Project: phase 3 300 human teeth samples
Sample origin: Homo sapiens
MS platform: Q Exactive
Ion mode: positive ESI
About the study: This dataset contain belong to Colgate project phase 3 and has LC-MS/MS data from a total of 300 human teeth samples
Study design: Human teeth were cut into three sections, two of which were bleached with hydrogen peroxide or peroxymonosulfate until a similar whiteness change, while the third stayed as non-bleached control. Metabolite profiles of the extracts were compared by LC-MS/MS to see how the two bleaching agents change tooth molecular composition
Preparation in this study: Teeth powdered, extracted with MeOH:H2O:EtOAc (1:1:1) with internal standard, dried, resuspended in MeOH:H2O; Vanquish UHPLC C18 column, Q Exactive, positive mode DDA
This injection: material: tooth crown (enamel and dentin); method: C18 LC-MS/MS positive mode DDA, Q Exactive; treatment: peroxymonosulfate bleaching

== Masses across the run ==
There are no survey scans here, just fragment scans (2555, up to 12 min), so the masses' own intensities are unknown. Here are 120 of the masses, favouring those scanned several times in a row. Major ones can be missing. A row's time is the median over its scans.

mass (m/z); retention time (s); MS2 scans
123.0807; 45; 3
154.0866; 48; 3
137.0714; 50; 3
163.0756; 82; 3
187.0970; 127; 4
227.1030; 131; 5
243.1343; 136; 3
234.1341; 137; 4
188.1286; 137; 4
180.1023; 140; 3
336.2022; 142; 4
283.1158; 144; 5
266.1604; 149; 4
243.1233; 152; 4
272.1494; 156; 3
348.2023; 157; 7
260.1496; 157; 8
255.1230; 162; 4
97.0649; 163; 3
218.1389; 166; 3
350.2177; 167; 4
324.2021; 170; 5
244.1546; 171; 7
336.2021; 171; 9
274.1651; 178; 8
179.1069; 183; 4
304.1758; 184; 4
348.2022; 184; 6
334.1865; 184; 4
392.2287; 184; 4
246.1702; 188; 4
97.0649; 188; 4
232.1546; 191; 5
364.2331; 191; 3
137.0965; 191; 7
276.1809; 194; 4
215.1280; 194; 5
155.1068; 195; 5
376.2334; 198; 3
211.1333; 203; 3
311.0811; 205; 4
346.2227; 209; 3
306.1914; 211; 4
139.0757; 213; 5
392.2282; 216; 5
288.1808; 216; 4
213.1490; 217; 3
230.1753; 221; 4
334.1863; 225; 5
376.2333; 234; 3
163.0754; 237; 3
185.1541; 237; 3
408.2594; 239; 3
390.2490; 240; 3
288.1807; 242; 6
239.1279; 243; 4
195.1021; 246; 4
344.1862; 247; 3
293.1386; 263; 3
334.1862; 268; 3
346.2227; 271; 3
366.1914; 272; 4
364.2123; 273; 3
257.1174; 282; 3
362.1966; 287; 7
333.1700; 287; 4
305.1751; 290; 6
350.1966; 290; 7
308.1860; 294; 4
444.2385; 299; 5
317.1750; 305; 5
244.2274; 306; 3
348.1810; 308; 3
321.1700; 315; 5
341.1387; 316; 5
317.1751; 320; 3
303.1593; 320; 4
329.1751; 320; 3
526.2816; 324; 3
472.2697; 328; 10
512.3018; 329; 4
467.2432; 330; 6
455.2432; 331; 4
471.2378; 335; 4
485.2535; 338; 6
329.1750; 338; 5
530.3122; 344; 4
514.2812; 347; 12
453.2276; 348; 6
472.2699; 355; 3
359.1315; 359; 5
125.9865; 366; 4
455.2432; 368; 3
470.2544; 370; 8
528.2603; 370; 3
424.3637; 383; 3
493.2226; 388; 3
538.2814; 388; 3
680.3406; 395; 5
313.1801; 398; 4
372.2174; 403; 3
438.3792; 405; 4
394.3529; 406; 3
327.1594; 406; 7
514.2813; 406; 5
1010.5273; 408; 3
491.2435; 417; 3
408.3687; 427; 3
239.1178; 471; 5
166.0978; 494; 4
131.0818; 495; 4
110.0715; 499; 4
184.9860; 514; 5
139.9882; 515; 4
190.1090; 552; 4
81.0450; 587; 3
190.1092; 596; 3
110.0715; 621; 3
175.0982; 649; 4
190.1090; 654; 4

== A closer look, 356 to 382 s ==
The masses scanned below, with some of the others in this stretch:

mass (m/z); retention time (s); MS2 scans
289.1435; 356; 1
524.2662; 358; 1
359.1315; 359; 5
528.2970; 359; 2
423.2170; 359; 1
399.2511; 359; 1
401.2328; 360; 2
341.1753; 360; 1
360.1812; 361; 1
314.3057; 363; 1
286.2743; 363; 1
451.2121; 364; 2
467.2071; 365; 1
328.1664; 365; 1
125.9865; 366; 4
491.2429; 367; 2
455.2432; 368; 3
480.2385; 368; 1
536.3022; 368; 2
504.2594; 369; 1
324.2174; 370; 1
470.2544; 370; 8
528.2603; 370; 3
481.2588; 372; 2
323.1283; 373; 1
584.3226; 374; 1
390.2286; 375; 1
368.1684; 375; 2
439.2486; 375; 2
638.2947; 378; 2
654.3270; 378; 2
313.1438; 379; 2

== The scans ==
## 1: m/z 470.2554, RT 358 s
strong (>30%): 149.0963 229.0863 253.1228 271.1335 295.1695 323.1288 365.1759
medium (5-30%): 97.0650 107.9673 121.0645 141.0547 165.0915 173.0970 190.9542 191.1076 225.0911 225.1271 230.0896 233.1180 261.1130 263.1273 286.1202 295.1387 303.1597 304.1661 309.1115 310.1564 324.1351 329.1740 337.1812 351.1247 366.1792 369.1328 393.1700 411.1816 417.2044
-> Ion C27H36NO6+, likely [M+NH4]+ of C27H32O6; structure open. A better scan would help confirm this. Confidence 0.88.

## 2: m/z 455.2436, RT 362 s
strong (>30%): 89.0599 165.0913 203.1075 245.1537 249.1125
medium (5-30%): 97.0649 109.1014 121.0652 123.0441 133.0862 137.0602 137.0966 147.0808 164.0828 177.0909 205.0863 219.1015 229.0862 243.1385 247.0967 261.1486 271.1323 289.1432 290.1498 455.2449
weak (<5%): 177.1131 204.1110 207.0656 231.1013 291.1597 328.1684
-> Tentative composition C27H35O6+. Confidence 0.82.

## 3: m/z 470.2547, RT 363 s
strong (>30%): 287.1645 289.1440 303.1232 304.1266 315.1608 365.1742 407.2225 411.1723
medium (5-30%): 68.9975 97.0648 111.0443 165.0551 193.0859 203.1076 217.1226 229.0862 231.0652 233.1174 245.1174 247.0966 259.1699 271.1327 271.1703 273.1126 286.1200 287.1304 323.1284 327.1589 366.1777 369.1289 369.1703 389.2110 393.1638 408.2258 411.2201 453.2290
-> Assigned ions: 407.2225 C26H31O4+, 365.1742 C23H25O4+, 315.1608 C19H23O4+, 303.1232 C17H19O5+, 289.1440 C17H21O4+, 287.1645 C18H23O3+. Ion C27H36NO6+, likely [M+NH4]+ of C27H32O6; structure open. Confidence 0.96.

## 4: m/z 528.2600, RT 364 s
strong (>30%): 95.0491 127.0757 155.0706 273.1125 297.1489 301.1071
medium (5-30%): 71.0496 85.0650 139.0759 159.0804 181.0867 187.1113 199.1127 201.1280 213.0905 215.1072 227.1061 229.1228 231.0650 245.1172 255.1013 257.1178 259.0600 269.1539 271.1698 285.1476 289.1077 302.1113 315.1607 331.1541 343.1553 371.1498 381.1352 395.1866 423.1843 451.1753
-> Ion C29H38NO8+, likely [M+NH4]+ of C29H34O8; structure open. A better scan would help confirm this. Confidence 0.81.

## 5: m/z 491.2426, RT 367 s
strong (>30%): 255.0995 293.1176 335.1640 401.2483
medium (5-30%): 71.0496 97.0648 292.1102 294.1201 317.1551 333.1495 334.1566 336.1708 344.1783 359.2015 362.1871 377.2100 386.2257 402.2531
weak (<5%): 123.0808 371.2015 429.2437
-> Peaks explained: 401.2483 C28H33O2+, 335.1640 C22H23O3+, 317.1551 C22H21O2+, 293.1176 C19H17O3+. Tentative composition C30H35O6+. Confidence 0.64.

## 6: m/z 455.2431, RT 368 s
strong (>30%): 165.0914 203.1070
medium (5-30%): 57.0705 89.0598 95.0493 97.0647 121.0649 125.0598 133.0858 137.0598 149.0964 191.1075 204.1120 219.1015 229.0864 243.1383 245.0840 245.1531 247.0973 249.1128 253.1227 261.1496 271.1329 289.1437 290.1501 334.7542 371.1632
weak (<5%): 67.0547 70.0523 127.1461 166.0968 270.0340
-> Tentative composition C27H35O6+. Confidence 0.82.

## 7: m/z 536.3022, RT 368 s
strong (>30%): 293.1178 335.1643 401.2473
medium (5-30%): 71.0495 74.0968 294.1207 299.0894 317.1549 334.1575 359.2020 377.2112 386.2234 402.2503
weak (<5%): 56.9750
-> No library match. No confident formula. Small ions: 74.0968 C4H12N+, 71.0495 C4H7O+.

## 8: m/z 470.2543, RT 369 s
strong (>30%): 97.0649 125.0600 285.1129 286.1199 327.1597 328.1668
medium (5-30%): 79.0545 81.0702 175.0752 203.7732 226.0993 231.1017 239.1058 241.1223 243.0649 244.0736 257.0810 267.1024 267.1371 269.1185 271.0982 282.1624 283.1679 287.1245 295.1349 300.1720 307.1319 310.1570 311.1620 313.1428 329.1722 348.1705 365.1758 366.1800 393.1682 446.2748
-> Assigned ions: 365.1758 C23H25O4+, 327.1597 C20H23O4+, 285.1129 C17H17O4+, 243.0649 C14H11O4+, 125.0600 C7H9O2+, 97.0649 C6H9O+. Ion C27H36NO6+, likely [M+NH4]+ of C27H32O6; structure open. Confidence 0.89.

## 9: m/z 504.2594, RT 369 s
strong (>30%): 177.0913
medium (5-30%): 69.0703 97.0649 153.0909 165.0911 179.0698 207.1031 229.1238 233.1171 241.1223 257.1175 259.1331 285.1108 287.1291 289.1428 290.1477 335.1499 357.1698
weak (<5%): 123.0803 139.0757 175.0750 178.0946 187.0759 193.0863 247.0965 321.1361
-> Tentative composition C27H38NO8+. Confidence 0.56.

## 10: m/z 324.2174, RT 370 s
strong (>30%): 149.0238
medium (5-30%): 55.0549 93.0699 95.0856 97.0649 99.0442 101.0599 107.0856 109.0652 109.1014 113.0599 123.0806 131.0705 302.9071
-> Peaks explained: 149.0238 C8H5O3+, 113.0599 C6H9O2+, 101.0599 C5H9O2+, 99.0442 C5H7O2+, 97.0649 C6H9O+, 95.0856 C7H11+. Ion formula C18H30NO4+; adduct and structure open. Confidence 1.00. Likely class: Benzene and substituted derivatives.

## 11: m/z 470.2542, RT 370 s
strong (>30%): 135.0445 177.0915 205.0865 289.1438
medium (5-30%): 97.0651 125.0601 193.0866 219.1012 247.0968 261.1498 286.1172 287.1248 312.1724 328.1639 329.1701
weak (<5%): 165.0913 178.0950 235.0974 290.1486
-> Fragments: 177.0915 C11H13O2+, 135.0445 C8H7O2+. Ion C27H36NO6+, likely [M+NH4]+ of C27H32O6; structure open. Confidence 0.87.

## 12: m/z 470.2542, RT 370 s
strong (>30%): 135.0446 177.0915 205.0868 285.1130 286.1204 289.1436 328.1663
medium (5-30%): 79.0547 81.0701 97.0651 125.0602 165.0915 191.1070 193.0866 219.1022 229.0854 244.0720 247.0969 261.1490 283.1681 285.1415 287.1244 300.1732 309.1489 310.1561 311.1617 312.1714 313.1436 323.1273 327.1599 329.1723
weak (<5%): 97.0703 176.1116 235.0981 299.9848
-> Ion C27H36NO6+, likely [M+NH4]+ of C27H32O6; structure open. Confidence 0.84.

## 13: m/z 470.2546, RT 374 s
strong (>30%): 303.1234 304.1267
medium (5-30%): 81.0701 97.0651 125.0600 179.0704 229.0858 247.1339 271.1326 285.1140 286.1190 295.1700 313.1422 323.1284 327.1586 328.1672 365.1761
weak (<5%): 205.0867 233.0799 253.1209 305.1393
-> Tentative composition C27H36NO6+. A better scan would help confirm this. Confidence 0.82.

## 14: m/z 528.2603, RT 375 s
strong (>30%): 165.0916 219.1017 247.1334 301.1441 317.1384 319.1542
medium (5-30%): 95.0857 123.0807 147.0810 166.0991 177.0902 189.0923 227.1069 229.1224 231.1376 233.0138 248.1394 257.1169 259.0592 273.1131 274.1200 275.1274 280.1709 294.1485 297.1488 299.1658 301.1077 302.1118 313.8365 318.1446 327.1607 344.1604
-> Assigned ions: 319.1542 C18H23O5+, 247.1334 C15H19O3+. Ion C29H38NO8+, likely [M+NH4]+ of C29H34O8; structure open. Confidence 0.89.

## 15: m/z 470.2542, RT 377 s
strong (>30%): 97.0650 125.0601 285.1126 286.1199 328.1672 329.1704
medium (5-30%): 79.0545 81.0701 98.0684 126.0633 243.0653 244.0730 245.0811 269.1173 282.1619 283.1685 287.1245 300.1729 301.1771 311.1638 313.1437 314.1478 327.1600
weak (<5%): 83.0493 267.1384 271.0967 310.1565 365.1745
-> Assigned product ions: 285.1126 C17H17O4+, 125.0601 C7H9O2+, 97.0650 C6H9O+. Ion C27H36NO6+, likely [M+NH4]+ of C27H32O6; structure open. Confidence 0.90.

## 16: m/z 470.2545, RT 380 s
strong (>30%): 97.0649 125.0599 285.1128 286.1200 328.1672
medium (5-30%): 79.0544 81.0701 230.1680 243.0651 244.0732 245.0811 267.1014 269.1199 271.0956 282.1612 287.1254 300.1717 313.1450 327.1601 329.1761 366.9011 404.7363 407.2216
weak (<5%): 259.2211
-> Ion C27H36NO6+, likely [M+NH4]+ of C27H32O6; structure open. Confidence 0.89.

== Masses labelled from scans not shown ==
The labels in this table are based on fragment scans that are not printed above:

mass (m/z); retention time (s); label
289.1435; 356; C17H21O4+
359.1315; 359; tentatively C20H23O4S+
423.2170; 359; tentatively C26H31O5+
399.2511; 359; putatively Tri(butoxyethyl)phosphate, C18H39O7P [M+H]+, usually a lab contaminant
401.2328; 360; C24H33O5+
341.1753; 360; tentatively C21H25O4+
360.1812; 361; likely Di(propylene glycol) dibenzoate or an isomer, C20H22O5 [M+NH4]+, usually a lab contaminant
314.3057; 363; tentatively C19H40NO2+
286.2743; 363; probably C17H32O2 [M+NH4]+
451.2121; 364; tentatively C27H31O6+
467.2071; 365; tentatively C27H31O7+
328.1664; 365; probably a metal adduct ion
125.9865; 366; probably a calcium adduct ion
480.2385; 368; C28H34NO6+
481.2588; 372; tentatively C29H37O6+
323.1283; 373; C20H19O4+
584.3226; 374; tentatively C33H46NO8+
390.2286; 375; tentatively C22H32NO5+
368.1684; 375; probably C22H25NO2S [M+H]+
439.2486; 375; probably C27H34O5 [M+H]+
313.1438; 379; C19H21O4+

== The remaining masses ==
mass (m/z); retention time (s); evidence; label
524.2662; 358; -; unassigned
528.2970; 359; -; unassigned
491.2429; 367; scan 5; tentatively C30H35O6+
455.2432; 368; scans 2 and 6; tentatively C27H35O6+
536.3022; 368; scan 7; unassigned
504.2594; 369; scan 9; tentatively C27H38NO8+
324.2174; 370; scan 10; C18H30NO4+
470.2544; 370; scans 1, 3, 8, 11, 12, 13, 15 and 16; probably C27H32O6 [M+NH4]+
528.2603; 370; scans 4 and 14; probably C29H34O8 [M+NH4]+
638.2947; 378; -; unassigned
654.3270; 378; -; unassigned